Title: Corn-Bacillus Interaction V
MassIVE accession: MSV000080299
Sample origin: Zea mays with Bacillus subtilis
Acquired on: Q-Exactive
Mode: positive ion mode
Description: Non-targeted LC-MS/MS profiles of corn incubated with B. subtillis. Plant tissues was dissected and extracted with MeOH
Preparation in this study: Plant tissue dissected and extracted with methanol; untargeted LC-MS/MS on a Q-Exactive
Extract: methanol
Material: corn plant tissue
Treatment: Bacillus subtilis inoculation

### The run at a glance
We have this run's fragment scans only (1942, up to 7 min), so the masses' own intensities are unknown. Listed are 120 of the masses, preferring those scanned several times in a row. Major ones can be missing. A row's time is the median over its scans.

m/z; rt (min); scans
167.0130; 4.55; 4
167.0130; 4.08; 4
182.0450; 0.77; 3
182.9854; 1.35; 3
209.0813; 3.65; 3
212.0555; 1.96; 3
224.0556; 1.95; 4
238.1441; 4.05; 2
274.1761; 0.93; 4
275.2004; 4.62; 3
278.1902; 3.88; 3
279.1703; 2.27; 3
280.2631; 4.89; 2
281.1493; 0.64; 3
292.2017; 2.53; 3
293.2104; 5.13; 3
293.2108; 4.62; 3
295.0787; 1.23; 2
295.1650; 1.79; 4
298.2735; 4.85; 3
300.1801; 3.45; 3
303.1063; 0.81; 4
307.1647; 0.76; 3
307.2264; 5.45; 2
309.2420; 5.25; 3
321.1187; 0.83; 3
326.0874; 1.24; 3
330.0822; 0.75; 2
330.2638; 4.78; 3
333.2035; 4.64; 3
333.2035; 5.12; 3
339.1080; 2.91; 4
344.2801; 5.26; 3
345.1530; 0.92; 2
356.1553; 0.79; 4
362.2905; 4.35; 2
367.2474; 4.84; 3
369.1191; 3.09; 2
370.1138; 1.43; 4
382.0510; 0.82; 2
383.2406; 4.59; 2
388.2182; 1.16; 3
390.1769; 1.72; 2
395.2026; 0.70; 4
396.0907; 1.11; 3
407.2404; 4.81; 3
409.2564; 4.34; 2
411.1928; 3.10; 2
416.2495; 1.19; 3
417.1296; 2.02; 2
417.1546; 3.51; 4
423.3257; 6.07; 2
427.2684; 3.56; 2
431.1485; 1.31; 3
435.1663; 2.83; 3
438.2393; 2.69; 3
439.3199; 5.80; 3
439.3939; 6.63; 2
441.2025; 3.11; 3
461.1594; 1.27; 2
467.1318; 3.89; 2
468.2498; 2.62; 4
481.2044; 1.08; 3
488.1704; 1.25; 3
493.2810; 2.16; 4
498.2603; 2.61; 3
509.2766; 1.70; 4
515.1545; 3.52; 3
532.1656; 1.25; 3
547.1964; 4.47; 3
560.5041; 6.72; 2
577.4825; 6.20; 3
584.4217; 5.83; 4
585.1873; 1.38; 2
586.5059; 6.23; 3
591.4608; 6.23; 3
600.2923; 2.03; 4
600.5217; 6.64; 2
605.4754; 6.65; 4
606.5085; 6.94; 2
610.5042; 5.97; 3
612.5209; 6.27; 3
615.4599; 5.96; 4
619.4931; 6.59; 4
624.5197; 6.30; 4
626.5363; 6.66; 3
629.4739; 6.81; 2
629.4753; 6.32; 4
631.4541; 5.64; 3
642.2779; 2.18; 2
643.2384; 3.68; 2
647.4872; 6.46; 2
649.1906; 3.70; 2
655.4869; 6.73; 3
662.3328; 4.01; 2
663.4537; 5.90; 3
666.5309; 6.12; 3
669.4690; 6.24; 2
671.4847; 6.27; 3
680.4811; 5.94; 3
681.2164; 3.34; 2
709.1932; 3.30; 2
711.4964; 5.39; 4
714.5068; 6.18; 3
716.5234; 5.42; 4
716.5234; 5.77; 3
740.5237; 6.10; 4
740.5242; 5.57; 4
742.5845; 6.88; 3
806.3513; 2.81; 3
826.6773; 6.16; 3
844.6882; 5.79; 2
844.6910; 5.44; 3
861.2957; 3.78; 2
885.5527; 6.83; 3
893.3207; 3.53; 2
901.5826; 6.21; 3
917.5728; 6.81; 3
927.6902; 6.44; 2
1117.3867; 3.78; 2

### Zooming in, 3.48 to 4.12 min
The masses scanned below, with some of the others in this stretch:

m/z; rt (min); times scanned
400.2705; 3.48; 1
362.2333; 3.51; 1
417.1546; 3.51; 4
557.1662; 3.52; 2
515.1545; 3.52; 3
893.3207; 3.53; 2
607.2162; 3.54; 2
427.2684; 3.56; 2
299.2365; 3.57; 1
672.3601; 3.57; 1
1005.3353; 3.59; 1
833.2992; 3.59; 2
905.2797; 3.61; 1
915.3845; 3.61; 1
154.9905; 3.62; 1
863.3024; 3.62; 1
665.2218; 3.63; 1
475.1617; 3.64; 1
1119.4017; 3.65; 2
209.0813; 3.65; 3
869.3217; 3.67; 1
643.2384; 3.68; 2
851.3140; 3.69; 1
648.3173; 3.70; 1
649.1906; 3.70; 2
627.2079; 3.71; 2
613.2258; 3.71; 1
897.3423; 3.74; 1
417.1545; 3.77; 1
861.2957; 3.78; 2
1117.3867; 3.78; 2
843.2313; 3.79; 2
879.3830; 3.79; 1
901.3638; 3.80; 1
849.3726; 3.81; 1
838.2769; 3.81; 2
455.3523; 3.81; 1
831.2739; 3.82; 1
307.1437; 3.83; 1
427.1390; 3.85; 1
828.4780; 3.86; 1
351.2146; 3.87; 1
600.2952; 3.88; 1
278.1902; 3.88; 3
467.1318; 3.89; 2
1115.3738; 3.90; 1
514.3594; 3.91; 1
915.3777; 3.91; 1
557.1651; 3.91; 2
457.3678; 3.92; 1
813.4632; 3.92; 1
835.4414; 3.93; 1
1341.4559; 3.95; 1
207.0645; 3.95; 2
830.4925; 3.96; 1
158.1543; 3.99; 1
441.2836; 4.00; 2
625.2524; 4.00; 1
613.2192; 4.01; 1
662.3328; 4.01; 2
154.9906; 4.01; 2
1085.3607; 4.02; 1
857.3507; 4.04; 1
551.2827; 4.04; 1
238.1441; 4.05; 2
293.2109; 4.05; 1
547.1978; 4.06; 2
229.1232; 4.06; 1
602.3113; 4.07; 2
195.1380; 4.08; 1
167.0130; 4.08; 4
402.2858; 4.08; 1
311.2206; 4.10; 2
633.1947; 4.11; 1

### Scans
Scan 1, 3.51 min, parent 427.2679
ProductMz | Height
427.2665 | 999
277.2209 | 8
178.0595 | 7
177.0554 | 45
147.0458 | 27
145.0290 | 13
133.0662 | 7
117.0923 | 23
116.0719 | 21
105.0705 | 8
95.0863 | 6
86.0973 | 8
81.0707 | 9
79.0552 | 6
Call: By mass alone: 105.0705 C8H9+, 95.0863 C7H11+, 86.0973 C5H12N+, 81.0707 C6H9+, 79.0552 C6H7+. No formula scored well. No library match.

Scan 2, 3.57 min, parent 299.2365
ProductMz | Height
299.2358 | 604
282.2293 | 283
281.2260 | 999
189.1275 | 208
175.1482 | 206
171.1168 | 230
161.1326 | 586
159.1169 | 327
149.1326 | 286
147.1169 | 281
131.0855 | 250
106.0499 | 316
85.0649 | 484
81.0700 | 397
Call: The ion is C21H31O+. Confidence 1.00.
Annotated peaks: 299.2358 C21H31O+ (precursor) | 281.2260 C21H29+ (H2O lost) | 189.1275 C13H17O+ | 175.1482 C13H19+ | 171.1168 C13H15+ | 161.1326 C12H17+ | 159.1169 C12H15+ | 149.1326 C11H17+ | 147.1169 C11H15+ | 131.0855 C10H11+ | 85.0649 C5H9O+ | 81.0700 C6H9+

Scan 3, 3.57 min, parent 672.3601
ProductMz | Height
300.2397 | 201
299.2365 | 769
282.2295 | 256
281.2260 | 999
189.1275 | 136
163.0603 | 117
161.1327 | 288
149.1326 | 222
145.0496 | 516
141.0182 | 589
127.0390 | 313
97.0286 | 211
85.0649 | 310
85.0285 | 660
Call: C33H54NO13+; most likely C33H50O13 as [M+NH4]+. No structure assigned. Confidence 0.90. Class: Steroids and steroid derivatives.
Annotated peaks: 299.2365 C21H31O+ | 281.2260 C21H29+ | 189.1275 C13H17O+ | 163.0603 C6H11O5+ | 161.1327 C12H17+ | 149.1326 C11H17+ | 145.0496 C6H9O4+ | 141.0182 C6H5O4+ | 127.0390 C6H7O3+ | 97.0286 C5H5O2+ | 85.0649 C5H9O+ | 85.0285 C4H5O2+

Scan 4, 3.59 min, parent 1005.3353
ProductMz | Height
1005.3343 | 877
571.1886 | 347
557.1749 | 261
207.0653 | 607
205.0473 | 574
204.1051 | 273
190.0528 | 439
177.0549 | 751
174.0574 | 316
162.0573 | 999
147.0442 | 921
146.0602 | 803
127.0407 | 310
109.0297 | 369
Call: No formula scored well. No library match.

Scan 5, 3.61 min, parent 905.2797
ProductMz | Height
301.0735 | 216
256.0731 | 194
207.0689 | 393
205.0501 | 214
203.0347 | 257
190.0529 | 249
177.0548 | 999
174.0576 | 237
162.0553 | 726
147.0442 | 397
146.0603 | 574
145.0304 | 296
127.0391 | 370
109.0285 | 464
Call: No formula scored well. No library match.

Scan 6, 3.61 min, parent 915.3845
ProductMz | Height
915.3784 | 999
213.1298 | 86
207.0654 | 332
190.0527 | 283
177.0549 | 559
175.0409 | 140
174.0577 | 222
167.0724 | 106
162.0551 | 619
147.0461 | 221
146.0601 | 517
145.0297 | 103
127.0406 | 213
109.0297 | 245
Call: No formula scored well. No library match.

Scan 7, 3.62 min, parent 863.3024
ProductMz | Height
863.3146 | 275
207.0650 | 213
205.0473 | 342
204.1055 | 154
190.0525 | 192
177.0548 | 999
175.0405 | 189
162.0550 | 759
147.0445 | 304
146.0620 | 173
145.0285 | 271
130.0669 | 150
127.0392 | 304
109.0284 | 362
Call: By mass alone: 127.0392 C6H7O3+. No formula scored well. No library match.

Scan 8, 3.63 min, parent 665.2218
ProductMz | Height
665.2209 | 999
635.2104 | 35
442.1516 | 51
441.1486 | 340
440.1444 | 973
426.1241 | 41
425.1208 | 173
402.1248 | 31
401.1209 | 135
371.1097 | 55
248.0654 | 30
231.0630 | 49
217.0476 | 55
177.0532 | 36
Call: C33H38NaO13+; most likely C33H38O13 as [M+Na]+. No structure assigned. Confidence 0.99. Class: Furanoid lignans.
Candidates for C33H38O13 [M+Na]+, with the chance of each: HDPP-syringaresinol, COc1cc(C(=O)C(CO)Oc2c(OC)cc(C3OCC4C(c5cc(OC)c(O)c(OC)c5)OCC34)cc2OC)cc(OC)c1O (in silico): 0.23 | other: 0.77
Annotated peaks: 665.2209 C33H38NaO13+ (precursor) | 425.1208 C21H22NaO8+ | 401.1209 C19H22NaO8+ | 371.1097 C18H20NaO7+ | 231.0630 C11H12NaO4+ | 217.0476 C10H10NaO4+

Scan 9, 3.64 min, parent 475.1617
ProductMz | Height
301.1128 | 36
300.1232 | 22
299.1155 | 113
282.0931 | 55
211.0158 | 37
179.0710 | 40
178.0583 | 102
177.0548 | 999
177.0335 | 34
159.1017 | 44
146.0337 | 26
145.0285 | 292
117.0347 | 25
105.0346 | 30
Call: Level 3: related to the [M+H]+ ion of Diferuloyl putrescine, COc1cc(C=CC(=O)NCCCCNC(=O)C=Cc2ccc(O)c(OC)c2)ccc1O, with +Cl -H (+33.9610 Da). So [M+H]+ of C24H27ClN2O6. The formula is firmer than the structure.
Annotated peaks: 300.1232 C17H18NO4+ | 299.1155 C14H20ClN2O3+ | 211.0158 C10H8ClO3+ | 177.0548 C10H9O3+ | 145.0285 C9H5O2+

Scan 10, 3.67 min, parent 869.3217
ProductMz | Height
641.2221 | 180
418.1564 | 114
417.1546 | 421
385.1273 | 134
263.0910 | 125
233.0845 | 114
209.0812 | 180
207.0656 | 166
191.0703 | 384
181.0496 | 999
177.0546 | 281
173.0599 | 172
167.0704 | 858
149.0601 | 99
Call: The ion is C44H53O18+. Confidence 0.91.
Annotated peaks: 641.2221 C33H37O13+ | 417.1546 C22H25O8+ | 385.1273 C21H21O7+ | 263.0910 C14H15O5+ | 209.0812 C11H13O4+ | 207.0656 C11H11O4+ | 191.0703 C11H11O3+ | 181.0496 C9H9O4+ | 177.0546 C10H9O3+ | 173.0599 C11H9O2+ | 167.0704 C9H11O3+ | 149.0601 C9H9O2+

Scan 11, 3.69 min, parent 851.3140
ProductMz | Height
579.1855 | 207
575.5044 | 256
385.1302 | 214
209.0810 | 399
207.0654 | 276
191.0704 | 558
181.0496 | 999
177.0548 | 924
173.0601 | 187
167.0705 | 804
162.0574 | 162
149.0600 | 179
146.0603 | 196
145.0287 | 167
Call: Tentative composition C44H51O17+. Another ion of the same compound would help confirm this. Confidence 0.80.
Annotated peaks: 579.1855 C31H31O11+ | 385.1302 C21H21O7+ | 209.0810 C11H13O4+ | 207.0654 C11H11O4+ | 191.0704 C11H11O3+ | 181.0496 C9H9O4+ | 177.0548 C10H9O3+ | 173.0601 C11H9O2+ | 167.0705 C9H11O3+ | 149.0600 C9H9O2+ | 145.0287 C9H5O2+

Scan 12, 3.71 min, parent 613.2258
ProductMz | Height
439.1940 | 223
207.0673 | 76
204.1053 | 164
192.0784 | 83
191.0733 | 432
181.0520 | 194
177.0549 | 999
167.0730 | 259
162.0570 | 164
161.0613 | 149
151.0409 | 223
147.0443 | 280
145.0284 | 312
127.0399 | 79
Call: Tentative composition C32H37O12+. Confidence 0.65.
Annotated peaks: 439.1940 C22H31O9+ | 177.0549 C10H9O3+ | 147.0443 C9H7O2+ | 145.0284 C9H5O2+ | 127.0399 C6H7O3+

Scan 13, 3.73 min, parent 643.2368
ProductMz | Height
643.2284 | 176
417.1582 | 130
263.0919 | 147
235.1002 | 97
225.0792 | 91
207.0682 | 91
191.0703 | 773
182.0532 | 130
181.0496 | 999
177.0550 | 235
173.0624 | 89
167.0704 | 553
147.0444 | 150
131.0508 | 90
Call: Elutes with scan 8, and the two masses fit one molecule, C33H38O13, as [M+Na]+ there and [M+H]+ here. C33H38O13, seen as [M+H]+. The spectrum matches HDPP-syringaresinol, O=C(c1cc(OC)c(O)c(OC)c1)C(CO)Oc1c(OC)cc(C2OCC3C(c4cc(OC)c(O)c(OC)c4)OCC23)cc1OC (MSI level 2).
Annotated peaks: 417.1582 C15H29O13+ | 263.0919 C14H15O5+ | 191.0703 C11H11O3+ | 181.0496 C9H9O4+ from *C(=O)c1cc(OC)c(O)c(OC)c1 | 167.0704 C9H11O3+

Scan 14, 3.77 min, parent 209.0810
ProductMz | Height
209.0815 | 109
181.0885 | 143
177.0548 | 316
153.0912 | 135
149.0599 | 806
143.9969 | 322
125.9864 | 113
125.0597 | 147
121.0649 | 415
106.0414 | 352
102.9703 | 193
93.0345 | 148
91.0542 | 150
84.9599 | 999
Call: The ion is C11H13O4+. Confidence 0.99.
Annotated peaks: 209.0815 C11H13O4+ (precursor) | 177.0548 C10H9O3+ (CH4O lost) | 153.0912 C9H13O2+ (C2O2 lost) | 149.0599 C9H9O2+ (C2H4O2 lost) | 125.0597 C7H9O2+ (C4H4O2 lost) | 121.0649 C8H9O+ (C3H4O3 lost) | 106.0414 C7H6O+• | 93.0345 C6H5O+ | 91.0542 C7H7+

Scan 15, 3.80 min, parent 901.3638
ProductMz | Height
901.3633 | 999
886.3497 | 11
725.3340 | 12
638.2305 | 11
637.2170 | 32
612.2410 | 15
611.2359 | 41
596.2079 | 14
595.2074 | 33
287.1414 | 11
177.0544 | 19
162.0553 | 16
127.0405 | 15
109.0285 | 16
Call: C48H54N4NaO12+; most likely C48H54N4O12 as [M+Na]+. No structure assigned. Another ion of the same compound would help confirm this. Confidence 0.83.
Annotated peaks: 901.3633 C48H54N4NaO12+ (precursor) | 287.1414 C19H20NaO+ | 177.0544 C10H9O3+ | 162.0553 C9H8NO2+ | 109.0285 C6H5O2+

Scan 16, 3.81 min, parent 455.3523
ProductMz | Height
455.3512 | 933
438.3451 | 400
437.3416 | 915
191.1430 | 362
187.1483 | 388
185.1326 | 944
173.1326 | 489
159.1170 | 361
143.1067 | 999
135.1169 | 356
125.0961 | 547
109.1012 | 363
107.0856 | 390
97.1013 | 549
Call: The ion is C30H47O3+. Confidence 1.00.
Annotated peaks: 455.3512 C30H47O3+ (precursor) | 437.3416 C30H45O2+ (H2O lost) | 191.1430 C13H19O+ | 187.1483 C14H19+ | 185.1326 C14H17+ | 173.1326 C13H17+ | 159.1170 C12H15+ | 143.1067 C8H15O2+ | 135.1169 C10H15+ | 125.0961 C8H13O+ | 109.1012 C8H13+ | 107.0856 C8H11+ | 97.1013 C7H13+

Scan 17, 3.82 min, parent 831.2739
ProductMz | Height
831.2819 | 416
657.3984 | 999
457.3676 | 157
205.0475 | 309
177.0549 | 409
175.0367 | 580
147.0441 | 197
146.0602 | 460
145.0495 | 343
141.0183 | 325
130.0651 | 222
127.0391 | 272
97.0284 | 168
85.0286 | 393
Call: By mass alone: 130.0651 C9H8N+, 85.0286 C4H5O2+. No formula scored well. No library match.

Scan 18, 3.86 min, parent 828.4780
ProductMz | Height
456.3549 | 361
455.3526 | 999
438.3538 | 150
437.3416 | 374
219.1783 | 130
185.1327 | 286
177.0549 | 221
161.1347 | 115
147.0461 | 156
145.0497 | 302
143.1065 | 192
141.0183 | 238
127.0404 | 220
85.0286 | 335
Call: C42H70NO15+; most likely C42H66O15 as [M+NH4]+. No structure assigned. Confidence 0.91.
Annotated peaks: 455.3526 C30H47O3+ | 437.3416 C30H45O2+ | 185.1327 C14H17+ | 177.0549 C10H9O3+ | 145.0497 C6H9O4+ | 143.1065 C8H15O2+ | 141.0183 C6H5O4+ | 85.0286 C4H5O2+

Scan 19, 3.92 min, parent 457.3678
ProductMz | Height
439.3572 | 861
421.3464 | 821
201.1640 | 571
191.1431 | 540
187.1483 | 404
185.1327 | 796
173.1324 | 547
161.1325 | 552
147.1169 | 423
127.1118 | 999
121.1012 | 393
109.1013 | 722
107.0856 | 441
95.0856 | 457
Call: The ion is C30H49O3+. Confidence 1.00.
Annotated peaks: 439.3572 C30H47O2+ (H2O lost) | 421.3464 C30H45O+ (2 H2O lost) | 201.1640 C15H21+ | 191.1431 C13H19O+ | 187.1483 C14H19+ | 185.1327 C14H17+ | 173.1324 C13H17+ | 161.1325 C12H17+ | 147.1169 C11H15+ | 127.1118 C8H15O+ | 121.1012 C9H13+ | 109.1013 C8H13+ | 107.0856 C8H11+ | 95.0856 C7H11+

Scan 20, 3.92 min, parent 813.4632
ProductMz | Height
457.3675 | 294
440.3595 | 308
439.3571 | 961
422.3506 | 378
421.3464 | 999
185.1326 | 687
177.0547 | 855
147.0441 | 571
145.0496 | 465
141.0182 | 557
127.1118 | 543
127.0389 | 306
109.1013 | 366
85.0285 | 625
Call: C42H69O15+; most likely C42H68O15 as [M+H]+. No structure assigned. Confidence 0.91. Class: Steroids and steroid derivatives.
Annotated peaks: 457.3675 C30H49O3+ | 439.3571 C30H47O2+ | 421.3464 C30H45O+ | 185.1326 C14H17+ | 177.0547 C10H9O3+ | 147.0441 C9H7O2+ | 145.0496 C6H9O4+ | 141.0182 C6H5O4+ | 127.1118 C8H15O+ | 127.0389 C6H7O3+ | 109.1013 C8H13+ | 85.0285 C4H5O2+

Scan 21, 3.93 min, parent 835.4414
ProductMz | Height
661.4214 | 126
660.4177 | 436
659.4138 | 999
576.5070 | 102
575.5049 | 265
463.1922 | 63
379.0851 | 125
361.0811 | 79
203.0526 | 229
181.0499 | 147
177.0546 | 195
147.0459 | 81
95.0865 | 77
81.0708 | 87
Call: C42H68NaO15+; most likely C42H68O15 as [M+Na]+. No structure assigned. Confidence 0.92.
Annotated peaks: 659.4138 C36H60NaO9+ | 463.1922 C22H32NaO9+ | 379.0851 C12H20NaO12+ | 203.0526 C6H12NaO6+ | 181.0499 C9H9O4+ | 177.0546 C10H9O3+ | 95.0865 C7H11+ | 81.0708 C6H9+

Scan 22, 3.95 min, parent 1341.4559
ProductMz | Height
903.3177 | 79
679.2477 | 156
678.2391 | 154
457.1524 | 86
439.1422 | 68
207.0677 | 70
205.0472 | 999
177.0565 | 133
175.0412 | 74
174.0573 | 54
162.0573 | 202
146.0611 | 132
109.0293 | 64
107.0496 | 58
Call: By mass alone: 109.0293 C6H5O2+, 107.0496 C7H7O+. No formula scored well. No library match.

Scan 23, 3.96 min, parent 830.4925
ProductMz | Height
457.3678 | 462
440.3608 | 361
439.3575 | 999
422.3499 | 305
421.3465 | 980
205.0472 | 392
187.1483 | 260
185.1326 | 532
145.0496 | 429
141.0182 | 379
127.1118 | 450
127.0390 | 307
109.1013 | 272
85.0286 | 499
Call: Elutes with scan 20, and the two masses fit one molecule, C42H68O15, as [M+H]+ there and [M+NH4]+ here. So this ion is probably C42H72NO15+.
Annotated peaks: 457.3678 C30H49O3+ | 439.3575 C30H47O2+ | 421.3465 C30H45O+ | 187.1483 C14H19+ | 185.1326 C14H17+ | 145.0496 C6H9O4+ | 141.0182 C6H5O4+ | 127.1118 C8H15O+ | 127.0390 C6H7O3+ | 109.1013 C8H13+ | 85.0286 C4H5O2+

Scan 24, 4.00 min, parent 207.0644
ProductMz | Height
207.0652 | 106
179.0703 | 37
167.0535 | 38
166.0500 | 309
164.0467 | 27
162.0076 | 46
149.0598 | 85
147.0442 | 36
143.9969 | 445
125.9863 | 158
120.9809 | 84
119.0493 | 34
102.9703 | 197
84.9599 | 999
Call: Reads as calcium adduct ion (CaC5H15N2O4+). Confidence 0.87.

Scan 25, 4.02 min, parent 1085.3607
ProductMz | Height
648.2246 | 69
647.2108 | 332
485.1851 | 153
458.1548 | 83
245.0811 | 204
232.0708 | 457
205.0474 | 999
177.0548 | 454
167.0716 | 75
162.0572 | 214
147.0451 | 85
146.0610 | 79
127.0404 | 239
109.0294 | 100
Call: By mass alone: 109.0294 C6H5O2+. No formula scored well. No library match.

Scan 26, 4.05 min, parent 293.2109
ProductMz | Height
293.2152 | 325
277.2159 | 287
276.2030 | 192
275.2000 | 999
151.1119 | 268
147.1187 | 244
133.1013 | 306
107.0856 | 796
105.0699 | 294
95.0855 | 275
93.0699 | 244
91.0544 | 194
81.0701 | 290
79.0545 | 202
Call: The ion is C18H29O3+. Confidence 1.00.
Annotated peaks: 275.2000 C18H27O2+ (H2O lost) | 151.1119 C10H15O+ | 133.1013 C10H13+ | 107.0856 C8H11+ | 105.0699 C8H9+ | 95.0855 C7H11+ | 93.0699 C7H9+ | 91.0544 C7H7+ | 81.0701 C6H9+ | 79.0545 C6H7+

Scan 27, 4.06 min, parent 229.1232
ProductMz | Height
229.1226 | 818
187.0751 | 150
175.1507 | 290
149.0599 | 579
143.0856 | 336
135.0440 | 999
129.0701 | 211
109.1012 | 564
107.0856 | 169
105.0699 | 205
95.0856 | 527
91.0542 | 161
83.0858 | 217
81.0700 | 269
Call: The ion is C15H17O2+. Confidence 0.99.
Annotated peaks: 229.1226 C15H17O2+ (precursor) | 187.0751 C12H11O2+ (C3H6 lost) | 149.0599 C9H9O2+ (C6H8 lost) | 143.0856 C11H11+ (C4H6O2 lost) | 135.0440 C8H7O2+ (C7H10 lost) | 129.0701 C10H9+ | 109.1012 C8H13+ | 107.0856 C8H11+ | 105.0699 C8H9+ | 95.0856 C7H11+ | 91.0542 C7H7+ | 83.0858 C6H11+ | 81.0700 C6H9+

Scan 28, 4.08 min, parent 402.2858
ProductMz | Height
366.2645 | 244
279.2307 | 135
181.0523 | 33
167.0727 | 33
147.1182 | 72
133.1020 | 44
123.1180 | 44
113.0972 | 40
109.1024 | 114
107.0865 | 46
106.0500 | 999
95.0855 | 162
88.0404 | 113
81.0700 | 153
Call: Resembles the [M+H]+ spectrum of FA 18:2 amide of serine (m/z 368.2795); the precursor differs by +H2O2. That gives C21H39NO6 ([M+H]+). The link is tentative.
Annotated peaks: 279.2307 C18H31O2+ | 133.1020 C10H13+ | 107.0865 C8H11+ | 106.0500 C3H8NO3+ | 95.0855 C7H11+ | 81.0700 C6H9+

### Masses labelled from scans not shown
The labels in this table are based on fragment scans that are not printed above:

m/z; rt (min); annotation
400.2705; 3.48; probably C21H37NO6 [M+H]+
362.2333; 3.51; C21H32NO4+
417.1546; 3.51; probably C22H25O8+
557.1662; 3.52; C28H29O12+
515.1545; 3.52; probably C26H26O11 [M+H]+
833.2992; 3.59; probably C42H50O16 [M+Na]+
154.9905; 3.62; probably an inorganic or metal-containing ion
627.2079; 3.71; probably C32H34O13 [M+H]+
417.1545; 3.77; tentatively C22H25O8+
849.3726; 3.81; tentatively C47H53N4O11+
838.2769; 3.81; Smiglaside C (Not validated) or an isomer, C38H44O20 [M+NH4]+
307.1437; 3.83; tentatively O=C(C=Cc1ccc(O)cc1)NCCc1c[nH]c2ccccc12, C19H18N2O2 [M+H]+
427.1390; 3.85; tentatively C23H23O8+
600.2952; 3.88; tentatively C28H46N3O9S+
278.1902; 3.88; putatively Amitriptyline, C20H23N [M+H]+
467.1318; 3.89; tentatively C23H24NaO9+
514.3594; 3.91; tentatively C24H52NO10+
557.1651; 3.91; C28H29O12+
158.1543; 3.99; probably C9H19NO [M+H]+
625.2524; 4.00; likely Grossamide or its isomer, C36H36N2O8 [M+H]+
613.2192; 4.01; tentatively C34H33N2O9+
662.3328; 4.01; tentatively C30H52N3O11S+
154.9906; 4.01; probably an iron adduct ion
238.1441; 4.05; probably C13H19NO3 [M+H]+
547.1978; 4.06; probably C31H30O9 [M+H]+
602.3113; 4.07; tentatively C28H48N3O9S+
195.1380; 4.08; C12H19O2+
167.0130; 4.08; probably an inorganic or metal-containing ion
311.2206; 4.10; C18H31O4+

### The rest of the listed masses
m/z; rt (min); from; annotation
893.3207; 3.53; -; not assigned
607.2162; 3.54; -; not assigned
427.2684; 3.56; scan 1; not assigned
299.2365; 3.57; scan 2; C21H31O+
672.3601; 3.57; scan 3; probably C33H50O13 [M+NH4]+
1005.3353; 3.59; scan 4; not assigned
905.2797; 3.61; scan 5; not assigned
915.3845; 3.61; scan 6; not assigned
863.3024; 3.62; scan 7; not assigned
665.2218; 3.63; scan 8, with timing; probably [M+Na]+ of the molecule that gives 643.2384 (putatively HDPP-syringaresinol)
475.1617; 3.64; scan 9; probably C24H27ClN2O6 [M+H]+
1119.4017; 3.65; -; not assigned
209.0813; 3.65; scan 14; C11H13O4+
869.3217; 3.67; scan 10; C44H53O18+
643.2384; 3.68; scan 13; putatively HDPP-syringaresinol, C33H38O13 [M+H]+
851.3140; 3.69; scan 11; tentatively C44H51O17+
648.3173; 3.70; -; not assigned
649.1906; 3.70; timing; probably [M+Na]+ of the molecule that gives 627.2079 (C32H34O13)
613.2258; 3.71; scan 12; tentatively C32H37O12+
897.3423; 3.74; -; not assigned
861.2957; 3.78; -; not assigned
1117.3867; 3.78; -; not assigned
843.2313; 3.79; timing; probably [M+Na]+ of the molecule that gives 838.2769 (Smiglaside C (Not validated) or an isomer)
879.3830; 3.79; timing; probably [M+H]+ of the molecule that gives 901.3638 (C48H54N4O12)
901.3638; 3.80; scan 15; probably C48H54N4O12 [M+Na]+
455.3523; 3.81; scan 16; C30H47O3+
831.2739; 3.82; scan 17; not assigned
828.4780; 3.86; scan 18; probably C42H66O15 [M+NH4]+
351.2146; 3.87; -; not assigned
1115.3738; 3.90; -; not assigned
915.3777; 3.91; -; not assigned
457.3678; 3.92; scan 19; C30H49O3+
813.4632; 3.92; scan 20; probably C42H68O15 [M+H]+
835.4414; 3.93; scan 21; probably C42H68O15 [M+Na]+
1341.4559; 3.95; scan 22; not assigned
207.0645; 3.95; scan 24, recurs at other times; probably a calcium adduct ion (perhaps background, or a peak's tail)
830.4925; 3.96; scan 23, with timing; probably [M+NH4]+ of the molecule that gives 813.4632 (C42H68O15)
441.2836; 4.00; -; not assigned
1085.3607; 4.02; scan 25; not assigned
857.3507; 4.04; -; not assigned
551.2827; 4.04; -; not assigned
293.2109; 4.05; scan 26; C18H29O3+
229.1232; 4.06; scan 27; C15H17O2+
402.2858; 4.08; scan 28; probably C21H39NO6 [M+H]+
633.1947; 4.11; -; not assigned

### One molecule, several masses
- At 3.68 min, 2 masses probably come from one molecule, putatively HDPP-syringaresinol (C33H38O13): 643.2384 [M+H]+ and 665.2218 [M+Na]+.
- At 3.71 min, 2 masses probably come from one molecule, C32H34O13: 627.2079 [M+H]+ and 649.1906 [M+Na]+.
- At 3.80 min, 2 masses probably come from one molecule, C48H54N4O12: 901.3638 [M+Na]+ and 879.3830 [M+H]+.
- At 3.81 min, 2 masses probably come from one molecule, Smiglaside C (Not validated) or an isomer (C38H44O20): 838.2769 [M+NH4]+ and 843.2313 [M+Na]+.
- At 3.92 min, 2 masses probably come from one molecule, C42H68O15: 813.4632 [M+H]+ and 830.4925 [M+NH4]+.